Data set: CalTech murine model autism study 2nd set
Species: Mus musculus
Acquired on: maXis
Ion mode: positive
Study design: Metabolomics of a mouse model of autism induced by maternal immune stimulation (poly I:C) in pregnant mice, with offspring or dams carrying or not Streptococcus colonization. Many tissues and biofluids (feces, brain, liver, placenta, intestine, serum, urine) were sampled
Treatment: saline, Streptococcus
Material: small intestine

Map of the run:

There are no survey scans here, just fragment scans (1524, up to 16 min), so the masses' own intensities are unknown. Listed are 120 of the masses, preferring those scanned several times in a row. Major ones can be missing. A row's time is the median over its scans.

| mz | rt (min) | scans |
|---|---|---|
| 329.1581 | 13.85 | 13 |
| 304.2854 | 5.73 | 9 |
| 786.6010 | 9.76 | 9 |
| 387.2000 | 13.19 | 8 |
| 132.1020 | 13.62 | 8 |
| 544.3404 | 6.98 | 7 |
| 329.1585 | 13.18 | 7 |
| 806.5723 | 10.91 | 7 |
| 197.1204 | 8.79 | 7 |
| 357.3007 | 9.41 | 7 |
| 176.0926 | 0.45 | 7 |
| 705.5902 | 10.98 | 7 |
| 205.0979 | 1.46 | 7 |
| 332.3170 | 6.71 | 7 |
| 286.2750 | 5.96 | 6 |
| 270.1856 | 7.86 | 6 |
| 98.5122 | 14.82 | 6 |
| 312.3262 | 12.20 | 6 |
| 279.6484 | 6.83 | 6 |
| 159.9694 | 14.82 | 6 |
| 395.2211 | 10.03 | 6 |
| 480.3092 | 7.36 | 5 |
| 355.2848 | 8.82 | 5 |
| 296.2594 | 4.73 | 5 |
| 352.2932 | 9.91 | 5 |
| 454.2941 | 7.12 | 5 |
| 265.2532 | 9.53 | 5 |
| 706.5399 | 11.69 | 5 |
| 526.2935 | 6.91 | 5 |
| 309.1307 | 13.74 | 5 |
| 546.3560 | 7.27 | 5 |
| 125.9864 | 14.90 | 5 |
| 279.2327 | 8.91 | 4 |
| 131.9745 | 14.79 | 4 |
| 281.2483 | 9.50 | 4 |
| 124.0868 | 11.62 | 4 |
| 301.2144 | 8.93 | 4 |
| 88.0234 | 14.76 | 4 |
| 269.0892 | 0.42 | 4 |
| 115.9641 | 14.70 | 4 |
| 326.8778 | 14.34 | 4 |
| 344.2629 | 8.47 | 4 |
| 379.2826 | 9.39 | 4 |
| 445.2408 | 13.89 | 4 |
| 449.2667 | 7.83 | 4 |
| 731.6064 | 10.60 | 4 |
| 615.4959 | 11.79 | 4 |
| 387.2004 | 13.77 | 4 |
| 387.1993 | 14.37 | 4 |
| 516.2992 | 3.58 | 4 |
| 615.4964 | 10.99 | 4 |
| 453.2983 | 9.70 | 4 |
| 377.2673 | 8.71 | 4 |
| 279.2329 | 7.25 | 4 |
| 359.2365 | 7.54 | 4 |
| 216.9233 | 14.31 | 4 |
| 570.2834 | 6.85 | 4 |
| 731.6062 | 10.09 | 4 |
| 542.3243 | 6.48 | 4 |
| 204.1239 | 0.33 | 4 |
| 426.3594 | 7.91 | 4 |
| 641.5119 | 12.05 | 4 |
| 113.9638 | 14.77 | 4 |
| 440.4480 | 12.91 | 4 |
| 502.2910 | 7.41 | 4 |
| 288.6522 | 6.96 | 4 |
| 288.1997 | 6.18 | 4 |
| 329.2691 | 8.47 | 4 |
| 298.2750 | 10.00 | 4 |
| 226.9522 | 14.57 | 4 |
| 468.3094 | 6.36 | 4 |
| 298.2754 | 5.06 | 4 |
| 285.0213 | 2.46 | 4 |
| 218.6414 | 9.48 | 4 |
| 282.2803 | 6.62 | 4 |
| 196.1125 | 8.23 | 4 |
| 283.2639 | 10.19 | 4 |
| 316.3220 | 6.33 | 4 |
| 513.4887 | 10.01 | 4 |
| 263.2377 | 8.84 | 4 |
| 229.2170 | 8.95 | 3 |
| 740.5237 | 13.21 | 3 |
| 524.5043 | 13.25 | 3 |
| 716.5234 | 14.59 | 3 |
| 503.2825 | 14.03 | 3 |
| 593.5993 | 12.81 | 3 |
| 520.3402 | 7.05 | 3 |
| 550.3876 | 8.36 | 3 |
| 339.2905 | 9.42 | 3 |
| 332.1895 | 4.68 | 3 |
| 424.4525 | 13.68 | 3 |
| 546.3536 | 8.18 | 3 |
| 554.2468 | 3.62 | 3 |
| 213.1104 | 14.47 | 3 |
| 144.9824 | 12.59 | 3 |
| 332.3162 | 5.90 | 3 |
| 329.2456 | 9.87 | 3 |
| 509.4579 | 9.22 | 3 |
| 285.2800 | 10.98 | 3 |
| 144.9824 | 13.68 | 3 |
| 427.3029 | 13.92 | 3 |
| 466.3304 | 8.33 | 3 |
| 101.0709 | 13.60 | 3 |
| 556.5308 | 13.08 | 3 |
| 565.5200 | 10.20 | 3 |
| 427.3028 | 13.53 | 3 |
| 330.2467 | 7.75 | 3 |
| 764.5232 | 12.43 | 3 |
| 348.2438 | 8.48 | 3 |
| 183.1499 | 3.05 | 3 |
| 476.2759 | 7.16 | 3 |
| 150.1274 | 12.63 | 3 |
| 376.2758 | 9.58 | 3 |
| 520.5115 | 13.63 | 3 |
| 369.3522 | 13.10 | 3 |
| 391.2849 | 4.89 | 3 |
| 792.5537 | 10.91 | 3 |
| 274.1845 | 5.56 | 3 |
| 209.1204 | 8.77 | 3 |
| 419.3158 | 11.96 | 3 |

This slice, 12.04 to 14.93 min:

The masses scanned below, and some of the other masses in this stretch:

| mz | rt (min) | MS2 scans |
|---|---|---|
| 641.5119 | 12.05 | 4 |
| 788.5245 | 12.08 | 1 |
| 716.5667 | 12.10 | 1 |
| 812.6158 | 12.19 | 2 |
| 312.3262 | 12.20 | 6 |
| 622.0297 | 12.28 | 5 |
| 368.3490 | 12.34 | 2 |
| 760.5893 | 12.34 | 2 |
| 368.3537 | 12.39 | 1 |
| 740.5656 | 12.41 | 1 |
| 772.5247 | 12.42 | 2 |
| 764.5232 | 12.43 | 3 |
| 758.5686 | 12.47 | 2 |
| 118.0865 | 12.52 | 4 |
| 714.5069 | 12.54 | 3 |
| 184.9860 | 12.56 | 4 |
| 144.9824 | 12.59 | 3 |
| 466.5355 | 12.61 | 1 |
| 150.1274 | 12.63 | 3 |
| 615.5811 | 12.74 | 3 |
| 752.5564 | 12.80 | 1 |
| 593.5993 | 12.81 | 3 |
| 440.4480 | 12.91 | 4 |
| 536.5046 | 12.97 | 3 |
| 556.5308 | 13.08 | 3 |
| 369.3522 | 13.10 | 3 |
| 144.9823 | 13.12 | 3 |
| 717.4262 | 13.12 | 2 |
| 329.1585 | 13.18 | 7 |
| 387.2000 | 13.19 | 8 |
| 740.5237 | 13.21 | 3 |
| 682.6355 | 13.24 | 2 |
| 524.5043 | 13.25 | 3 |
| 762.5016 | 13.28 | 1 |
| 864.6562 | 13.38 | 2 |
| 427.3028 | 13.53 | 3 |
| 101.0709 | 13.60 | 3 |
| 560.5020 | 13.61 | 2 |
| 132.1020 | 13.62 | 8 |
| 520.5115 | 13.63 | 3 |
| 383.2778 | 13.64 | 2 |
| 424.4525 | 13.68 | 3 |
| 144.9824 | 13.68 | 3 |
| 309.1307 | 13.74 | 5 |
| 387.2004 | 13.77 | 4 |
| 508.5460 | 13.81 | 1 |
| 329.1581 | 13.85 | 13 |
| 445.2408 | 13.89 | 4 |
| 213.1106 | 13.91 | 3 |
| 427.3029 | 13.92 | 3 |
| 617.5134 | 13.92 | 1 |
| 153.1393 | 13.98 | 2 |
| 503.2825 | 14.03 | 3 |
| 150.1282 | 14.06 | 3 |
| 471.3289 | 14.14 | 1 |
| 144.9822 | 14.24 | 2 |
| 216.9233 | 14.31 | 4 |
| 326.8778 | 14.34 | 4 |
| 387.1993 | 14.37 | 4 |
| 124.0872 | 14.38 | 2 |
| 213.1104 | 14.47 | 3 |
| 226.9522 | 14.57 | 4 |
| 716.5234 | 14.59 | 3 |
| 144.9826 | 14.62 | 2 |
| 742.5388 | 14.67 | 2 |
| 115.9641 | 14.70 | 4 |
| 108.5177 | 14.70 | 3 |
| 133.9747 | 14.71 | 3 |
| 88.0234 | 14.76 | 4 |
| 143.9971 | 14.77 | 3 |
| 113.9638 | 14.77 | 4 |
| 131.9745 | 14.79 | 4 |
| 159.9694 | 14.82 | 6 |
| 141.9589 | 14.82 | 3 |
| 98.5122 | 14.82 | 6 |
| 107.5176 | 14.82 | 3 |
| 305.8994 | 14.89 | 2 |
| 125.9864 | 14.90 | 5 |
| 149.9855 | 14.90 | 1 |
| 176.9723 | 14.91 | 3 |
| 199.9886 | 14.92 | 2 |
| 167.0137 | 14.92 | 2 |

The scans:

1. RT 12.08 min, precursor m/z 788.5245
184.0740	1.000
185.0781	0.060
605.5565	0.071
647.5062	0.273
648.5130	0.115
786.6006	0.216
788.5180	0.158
Composition C45H75NO8P+; not identified further. Confidence 0.92. Class: Glycerophospholipids.
Fragment ions: 788.5180 C45H75NO8P+ precursor | 648.5130 C39H71NO4P+ | 647.5062 C43H67O4+ | 184.0740 C5H15NO4P+

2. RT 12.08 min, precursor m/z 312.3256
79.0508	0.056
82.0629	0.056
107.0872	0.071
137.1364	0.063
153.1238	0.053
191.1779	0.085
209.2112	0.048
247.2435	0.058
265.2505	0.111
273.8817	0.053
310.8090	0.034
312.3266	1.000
Best ion formula, uncertain: C20H42NO+. A better scan would help confirm this.

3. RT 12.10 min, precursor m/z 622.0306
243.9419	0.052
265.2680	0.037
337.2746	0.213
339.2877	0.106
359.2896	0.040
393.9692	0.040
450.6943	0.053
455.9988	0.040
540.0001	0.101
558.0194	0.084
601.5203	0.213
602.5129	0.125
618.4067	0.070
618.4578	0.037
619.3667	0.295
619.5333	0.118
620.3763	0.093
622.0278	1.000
Not annotated.

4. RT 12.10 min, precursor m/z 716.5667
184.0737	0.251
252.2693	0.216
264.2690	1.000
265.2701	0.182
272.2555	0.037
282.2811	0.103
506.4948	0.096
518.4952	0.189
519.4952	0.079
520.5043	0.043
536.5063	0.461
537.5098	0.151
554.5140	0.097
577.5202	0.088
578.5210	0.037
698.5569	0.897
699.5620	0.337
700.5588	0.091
C40H78NO9+; most likely C40H77NO9 as [M+H]+. No structure assigned. Confidence 0.96. Class: Sphingolipids.
Fragment ions: 698.5569 C40H76NO8+ (loss of H2O) | 577.5202 C37H69O4+ | 554.5140 C34H68NO4+ | 536.5063 C34H66NO3+ | 519.4952 C38H63+ | 518.4952 C34H64NO2+ | 506.4948 C33H64NO2+ | 282.2811 C18H36NO+ | 264.2690 C18H34N+ | 252.2693 C17H34N+

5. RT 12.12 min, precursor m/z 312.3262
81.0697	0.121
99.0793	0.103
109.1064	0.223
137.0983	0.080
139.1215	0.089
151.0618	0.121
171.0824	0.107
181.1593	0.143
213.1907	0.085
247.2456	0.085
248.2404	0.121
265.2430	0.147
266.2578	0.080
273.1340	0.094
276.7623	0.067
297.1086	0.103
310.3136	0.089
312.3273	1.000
Best ion formula, uncertain: C20H42NO+. A better scan would help confirm this.

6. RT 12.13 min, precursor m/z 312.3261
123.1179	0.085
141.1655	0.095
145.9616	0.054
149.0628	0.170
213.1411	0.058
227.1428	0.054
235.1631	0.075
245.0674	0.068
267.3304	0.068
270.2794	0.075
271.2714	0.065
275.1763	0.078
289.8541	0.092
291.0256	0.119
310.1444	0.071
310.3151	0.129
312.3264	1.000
Best ion formula, uncertain: C20H42NO+. A better scan would help confirm this.

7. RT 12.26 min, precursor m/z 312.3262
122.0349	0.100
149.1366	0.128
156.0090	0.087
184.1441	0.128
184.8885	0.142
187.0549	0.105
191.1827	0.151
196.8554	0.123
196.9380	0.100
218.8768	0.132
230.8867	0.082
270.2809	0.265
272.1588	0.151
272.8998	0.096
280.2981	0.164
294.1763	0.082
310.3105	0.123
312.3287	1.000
Best ion formula, uncertain: C20H42NO+.

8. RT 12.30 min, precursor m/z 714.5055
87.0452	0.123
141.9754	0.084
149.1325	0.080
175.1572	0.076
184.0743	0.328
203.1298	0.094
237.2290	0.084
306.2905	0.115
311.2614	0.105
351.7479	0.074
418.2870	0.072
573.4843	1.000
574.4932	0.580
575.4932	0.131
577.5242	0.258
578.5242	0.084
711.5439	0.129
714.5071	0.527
Best ion formula, uncertain: C39H73NO8P+.

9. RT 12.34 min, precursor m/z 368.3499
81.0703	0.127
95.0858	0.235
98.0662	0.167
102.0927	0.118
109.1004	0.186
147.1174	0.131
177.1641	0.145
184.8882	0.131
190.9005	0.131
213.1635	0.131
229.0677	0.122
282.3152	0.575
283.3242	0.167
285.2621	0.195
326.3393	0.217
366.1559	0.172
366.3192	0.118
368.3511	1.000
Mass differences fit C2H2O to 326.3393. Fragments with one fitting formula: 147.1174 C11H15+, 95.0858 C7H11+, 81.0703 C6H9+.

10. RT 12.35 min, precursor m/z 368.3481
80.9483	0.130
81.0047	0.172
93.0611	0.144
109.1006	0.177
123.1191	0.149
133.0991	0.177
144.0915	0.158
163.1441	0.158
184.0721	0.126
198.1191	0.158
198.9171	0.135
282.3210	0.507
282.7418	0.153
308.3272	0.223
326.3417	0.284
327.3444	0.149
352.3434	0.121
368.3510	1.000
Mass differences fit C2H4O2 to 308.3272. Fragments with one fitting formula: 163.1441 C7H19N2O2+.

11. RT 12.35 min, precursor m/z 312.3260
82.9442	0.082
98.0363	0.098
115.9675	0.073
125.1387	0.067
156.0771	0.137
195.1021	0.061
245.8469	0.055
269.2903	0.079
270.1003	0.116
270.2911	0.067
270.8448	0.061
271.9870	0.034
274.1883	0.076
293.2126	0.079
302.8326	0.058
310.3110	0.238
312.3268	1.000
Best ion formula, uncertain: C20H42NO+. A better scan would help confirm this.

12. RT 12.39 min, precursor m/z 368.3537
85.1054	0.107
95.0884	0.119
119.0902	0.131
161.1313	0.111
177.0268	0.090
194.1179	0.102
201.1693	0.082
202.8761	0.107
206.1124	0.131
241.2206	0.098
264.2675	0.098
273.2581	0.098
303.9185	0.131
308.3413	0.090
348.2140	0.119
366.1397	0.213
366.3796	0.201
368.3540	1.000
Best ion formula, uncertain: C23H46NO2+. A better scan would help confirm this.

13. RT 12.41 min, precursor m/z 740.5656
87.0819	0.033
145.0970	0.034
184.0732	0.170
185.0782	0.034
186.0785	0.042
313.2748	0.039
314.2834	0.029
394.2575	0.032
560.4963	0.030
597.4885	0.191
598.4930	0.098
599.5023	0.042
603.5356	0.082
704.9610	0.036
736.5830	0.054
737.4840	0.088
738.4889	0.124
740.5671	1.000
Fragments with one fitting formula: 145.0970 C6H13N2O2+.

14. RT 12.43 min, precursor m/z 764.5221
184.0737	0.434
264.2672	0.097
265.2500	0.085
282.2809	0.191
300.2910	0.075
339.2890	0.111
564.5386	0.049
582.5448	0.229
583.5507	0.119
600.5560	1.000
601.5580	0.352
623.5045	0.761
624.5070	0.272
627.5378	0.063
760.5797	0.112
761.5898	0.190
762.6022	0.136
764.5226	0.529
Best ion formula, uncertain: C43H75NO8P+. Confidence 0.59.
Fragment ions: 764.5226 C43H75NO8P+ precursor | 627.5378 C41H71O4+ | 623.5045 C41H67O4+ | 564.5386 C36H70NO3+ | 339.2890 C21H39O3+ | 300.2910 C18H38NO2+ | 282.2809 C18H36NO+ | 184.0737 C5H15NO4P+

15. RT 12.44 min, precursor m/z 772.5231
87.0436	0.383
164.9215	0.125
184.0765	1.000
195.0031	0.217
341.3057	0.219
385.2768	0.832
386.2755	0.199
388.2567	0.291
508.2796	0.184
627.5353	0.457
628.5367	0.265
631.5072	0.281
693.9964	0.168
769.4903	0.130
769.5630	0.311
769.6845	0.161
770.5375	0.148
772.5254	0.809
Best ion formula, uncertain: C43H76NNaO7P+. This ion alone may not settle the call. Confidence 0.71.
Fragment ions: 772.5254 C43H76NNaO7P+ precursor | 631.5072 C41H68NaO3+ | 508.2796 C25H44NNaO6P+ | 341.3057 C21H41O3+ | 195.0031 C3H9NaO6P+ | 184.0765 C12H10NO+ | 87.0436 C4H7O2+

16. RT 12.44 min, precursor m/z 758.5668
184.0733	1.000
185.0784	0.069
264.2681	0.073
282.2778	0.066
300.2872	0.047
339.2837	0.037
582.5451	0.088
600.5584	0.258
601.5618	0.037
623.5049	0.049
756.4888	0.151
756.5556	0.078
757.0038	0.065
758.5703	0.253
Likely the lipid PC 34:2 (C42H80NO8P, [M+H]+). Confidence 0.88.
Fragment ions: 758.5703 C42H81NO8P+ precursor | 600.5584 C36H74NO5+ | 582.5451 C36H72NO4+ | 264.2681 C18H34N+ | 184.0733 C5H15NO4P+

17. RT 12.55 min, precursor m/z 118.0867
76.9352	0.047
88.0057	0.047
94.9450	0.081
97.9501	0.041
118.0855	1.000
Composition C5H12NO2+; not identified further.

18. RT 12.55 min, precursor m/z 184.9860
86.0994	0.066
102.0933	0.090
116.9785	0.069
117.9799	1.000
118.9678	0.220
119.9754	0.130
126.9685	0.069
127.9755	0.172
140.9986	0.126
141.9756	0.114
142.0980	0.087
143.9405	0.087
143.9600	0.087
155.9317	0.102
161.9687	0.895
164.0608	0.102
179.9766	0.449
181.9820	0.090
Likely inorganic or metal-containing ion. Confidence 0.80.

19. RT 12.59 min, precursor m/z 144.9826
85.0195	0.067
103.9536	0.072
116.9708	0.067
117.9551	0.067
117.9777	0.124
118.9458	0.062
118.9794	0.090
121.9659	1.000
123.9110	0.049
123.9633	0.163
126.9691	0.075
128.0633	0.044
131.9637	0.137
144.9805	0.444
Likely inorganic or metal-containing ion. Confidence 0.80.

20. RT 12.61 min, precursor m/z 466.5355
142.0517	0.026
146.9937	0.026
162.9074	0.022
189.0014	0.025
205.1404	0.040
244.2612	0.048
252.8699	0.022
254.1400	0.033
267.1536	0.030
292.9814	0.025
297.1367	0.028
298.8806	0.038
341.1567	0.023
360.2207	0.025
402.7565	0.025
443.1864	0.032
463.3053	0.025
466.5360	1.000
Best ion formula, uncertain: C32H68N+.

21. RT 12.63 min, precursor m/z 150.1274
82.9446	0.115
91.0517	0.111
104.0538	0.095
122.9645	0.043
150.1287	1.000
Best ion formula, uncertain: C10H16N+.

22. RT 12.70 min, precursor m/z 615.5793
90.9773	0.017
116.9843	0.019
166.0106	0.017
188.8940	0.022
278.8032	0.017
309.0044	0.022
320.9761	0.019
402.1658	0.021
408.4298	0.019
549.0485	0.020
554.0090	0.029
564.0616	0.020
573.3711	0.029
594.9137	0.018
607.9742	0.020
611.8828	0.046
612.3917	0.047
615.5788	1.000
Best ion formula, uncertain: C38H76N2NaO2+. This ion alone may not settle the call.

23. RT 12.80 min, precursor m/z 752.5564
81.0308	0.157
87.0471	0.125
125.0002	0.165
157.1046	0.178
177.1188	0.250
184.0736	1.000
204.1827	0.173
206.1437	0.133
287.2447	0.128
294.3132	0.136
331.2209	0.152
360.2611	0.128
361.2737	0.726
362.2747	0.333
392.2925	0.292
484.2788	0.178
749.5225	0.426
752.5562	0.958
Best ion formula, uncertain: C43H79NO7P+. A better scan would help confirm this. Confidence 0.87.
Fragment ions: 752.5562 C43H79NO7P+ precursor | 392.2925 C20H43NO4P+ | 361.2737 C23H37O3+ | 184.0736 C5H15NO4P+ | 125.0002 C2H6O4P+

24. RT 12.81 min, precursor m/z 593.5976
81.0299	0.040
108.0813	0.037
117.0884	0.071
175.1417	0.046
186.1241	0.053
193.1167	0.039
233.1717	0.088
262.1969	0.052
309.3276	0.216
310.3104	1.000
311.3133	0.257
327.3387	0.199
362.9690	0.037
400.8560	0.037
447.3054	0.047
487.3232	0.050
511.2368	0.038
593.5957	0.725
C38H77N2O2+; most likely C38H76N2O2 as [M+H]+. No structure assigned. A better scan would help confirm this. Confidence 0.75.
Fragment ions: 593.5957 C38H77N2O2+ precursor | 327.3387 C20H43N2O+ | 310.3104 C20H40NO+ | 309.3276 C20H41N2+
Candidates for C38H76N2O2 [M+H]+, with the chance of each: CCCCCCCCCCCCCCCCCC(=O)NCCNC(=O)CCCCCCCCCCCCCCCCC (36%) | CC(C)CCCCCCCCCCCCCCC(=O)NCCNC(=O)CCCCCCCCCCCCCCC(C)C (7%) | other (57%)

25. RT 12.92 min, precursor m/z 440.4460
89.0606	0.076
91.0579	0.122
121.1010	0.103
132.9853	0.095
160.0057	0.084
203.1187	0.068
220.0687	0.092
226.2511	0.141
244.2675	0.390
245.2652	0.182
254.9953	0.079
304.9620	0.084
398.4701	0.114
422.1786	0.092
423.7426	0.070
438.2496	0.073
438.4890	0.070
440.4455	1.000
Composition C28H58NO2+; not identified further. A better scan would help confirm this.

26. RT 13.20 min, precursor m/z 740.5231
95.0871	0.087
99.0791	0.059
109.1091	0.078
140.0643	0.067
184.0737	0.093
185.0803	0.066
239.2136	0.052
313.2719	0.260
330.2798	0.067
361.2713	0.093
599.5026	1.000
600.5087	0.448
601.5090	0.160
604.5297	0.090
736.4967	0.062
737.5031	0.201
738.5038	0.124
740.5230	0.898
Composition C41H75NO8P+; not identified further.

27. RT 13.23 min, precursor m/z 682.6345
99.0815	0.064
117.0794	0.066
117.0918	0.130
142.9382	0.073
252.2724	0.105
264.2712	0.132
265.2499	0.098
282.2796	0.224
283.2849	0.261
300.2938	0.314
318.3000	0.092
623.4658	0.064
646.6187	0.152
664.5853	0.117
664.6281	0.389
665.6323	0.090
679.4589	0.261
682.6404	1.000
Fragments with one fitting formula: 117.0918 C6H13O2+, 99.0815 C6H11O+.

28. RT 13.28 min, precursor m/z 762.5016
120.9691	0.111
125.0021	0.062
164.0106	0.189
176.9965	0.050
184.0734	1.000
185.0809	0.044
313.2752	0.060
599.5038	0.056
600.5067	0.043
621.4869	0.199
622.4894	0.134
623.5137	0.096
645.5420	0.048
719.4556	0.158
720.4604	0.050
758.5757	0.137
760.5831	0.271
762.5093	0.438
Best ion formula, uncertain: C41H74NNaO8P+. Confidence 0.64.
Fragment ions: 762.5093 C41H74NNaO8P+ precursor | 645.5420 C39H74NaO5+ | 313.2752 C19H37O3+ | 185.0809 C9H13O4+ | 120.9691 C2H2O4P+

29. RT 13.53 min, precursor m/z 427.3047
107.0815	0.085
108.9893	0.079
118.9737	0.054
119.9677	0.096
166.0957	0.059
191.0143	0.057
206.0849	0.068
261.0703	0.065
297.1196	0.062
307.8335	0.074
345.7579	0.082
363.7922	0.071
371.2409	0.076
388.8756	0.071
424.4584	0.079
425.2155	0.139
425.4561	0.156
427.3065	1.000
Mass differences fit C4H8 to 371.2409. Fragments with one fitting formula: 107.0815 C3H11N2O2+.

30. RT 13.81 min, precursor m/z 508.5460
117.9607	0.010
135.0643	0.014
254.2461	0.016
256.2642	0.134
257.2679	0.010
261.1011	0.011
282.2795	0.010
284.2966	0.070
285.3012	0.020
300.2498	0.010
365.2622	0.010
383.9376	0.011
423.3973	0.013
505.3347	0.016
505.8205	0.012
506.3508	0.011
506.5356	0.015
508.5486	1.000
C34H70NO+; most likely C34H69NO as [M+H]+. No structure assigned. Confidence 0.84.
Fragment ions: 508.5486 C34H70NO+ precursor | 284.2966 C18H38NO+ | 282.2795 C18H36NO+ | 256.2642 C16H34NO+

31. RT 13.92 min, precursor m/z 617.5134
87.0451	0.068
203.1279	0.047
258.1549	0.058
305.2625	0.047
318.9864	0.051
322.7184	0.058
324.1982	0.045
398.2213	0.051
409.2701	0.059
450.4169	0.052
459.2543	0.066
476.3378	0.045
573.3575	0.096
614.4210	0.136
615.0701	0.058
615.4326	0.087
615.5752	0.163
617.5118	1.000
Fragments with one fitting formula: 87.0451 C4H7O2+.

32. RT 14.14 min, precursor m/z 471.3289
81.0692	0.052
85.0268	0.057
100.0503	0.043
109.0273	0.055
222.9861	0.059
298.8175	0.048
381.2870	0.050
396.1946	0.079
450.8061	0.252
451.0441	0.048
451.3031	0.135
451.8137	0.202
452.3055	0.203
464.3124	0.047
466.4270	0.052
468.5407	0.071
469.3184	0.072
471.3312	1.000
Fragments with one fitting formula: 100.0503 C3H6N3O+, 81.0692 C6H9+.

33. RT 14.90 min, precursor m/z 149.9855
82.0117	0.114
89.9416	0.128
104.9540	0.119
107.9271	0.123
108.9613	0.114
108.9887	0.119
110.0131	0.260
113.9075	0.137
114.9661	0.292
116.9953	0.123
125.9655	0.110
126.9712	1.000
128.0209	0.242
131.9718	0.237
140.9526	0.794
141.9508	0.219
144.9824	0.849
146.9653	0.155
Likely inorganic or metal-containing ion. Confidence 0.80.

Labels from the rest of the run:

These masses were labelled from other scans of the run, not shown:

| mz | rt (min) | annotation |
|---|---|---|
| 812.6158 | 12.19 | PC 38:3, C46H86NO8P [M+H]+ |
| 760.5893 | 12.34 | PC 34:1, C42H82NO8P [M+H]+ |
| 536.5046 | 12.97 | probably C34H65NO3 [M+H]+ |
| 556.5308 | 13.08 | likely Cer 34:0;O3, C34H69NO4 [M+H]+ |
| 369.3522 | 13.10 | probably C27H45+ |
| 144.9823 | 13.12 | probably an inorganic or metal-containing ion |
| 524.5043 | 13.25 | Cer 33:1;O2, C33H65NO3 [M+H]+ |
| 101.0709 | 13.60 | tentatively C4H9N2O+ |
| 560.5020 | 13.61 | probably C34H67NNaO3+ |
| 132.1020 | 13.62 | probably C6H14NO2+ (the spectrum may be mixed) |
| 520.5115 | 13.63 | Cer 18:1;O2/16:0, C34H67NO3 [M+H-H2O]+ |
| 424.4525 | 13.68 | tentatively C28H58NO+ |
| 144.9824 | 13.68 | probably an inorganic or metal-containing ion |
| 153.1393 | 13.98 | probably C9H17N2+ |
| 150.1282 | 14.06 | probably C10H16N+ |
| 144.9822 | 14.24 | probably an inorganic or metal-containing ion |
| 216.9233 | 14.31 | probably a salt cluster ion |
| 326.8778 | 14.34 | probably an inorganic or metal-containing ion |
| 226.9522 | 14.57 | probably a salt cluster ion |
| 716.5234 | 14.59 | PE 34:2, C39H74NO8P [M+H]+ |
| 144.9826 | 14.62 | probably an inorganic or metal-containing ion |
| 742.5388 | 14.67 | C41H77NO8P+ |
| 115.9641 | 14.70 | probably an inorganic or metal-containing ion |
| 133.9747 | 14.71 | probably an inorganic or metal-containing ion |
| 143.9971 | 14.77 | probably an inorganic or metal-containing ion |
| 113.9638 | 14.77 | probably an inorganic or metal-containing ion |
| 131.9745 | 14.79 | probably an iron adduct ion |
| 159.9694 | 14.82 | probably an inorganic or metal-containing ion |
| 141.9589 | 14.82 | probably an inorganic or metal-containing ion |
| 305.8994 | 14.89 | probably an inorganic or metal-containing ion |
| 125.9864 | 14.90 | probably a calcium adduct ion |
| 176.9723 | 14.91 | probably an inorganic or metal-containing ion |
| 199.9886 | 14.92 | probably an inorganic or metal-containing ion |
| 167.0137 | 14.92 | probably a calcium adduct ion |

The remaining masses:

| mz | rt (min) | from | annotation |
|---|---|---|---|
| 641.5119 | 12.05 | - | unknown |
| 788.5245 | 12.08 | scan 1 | C45H75NO8P+ |
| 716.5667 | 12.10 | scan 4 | probably C40H77NO9 [M+H]+ |
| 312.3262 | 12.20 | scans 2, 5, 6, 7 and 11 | tentatively C20H42NO+ |
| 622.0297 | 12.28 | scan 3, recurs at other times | unknown (perhaps background, or a peak's tail) |
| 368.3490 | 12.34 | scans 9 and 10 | unknown |
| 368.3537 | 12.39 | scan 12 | tentatively C23H46NO2+ |
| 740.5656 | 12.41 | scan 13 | unknown |
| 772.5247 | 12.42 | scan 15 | tentatively C43H76NNaO7P+ |
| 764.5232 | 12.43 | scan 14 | tentatively C43H75NO8P+ |
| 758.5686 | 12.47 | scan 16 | likely PC 34:2, C42H80NO8P [M+H]+ |
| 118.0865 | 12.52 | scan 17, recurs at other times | probably C5H12NO2+ (perhaps background, or a peak's tail) |
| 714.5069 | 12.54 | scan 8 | tentatively C39H73NO8P+ |
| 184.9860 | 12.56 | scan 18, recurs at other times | probably an inorganic or metal-containing ion (perhaps background, or a peak's tail) |
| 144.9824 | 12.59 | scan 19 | probably an inorganic or metal-containing ion |
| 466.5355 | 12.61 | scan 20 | tentatively C32H68N+ |
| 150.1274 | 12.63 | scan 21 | tentatively C10H16N+ |
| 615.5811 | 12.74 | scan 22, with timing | probably [M+Na]+ of the molecule that gives 593.5993 (C38H76N2O2) |
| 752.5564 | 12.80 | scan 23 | tentatively C43H79NO7P+ |
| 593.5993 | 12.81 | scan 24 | probably C38H76N2O2 [M+H]+ |
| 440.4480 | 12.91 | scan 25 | probably C28H58NO2+ |
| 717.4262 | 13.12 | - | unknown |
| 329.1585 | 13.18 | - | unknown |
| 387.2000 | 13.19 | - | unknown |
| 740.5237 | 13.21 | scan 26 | probably C41H75NO8P+ |
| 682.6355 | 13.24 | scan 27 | unknown |
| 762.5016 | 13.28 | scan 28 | tentatively C41H74NNaO8P+ |
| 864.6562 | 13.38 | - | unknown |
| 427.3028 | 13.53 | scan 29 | unknown |
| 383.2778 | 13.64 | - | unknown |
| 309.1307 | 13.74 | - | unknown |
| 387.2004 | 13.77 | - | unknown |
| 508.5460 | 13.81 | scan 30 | probably C34H69NO [M+H]+ |
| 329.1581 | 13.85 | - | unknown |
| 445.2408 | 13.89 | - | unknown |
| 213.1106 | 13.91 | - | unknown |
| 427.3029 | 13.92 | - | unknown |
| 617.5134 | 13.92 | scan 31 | unknown |
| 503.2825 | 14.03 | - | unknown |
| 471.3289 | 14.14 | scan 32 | unknown |
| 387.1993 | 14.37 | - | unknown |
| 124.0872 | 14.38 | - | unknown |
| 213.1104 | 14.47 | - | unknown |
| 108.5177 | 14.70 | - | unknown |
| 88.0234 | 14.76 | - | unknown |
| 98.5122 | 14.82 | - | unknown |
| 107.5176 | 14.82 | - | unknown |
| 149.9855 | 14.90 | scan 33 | probably an inorganic or metal-containing ion |

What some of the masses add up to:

- At 12.81 min, 2 masses probably come from one molecule, C38H76N2O2: 593.5993 [M+H]+ and 615.5811 [M+Na]+.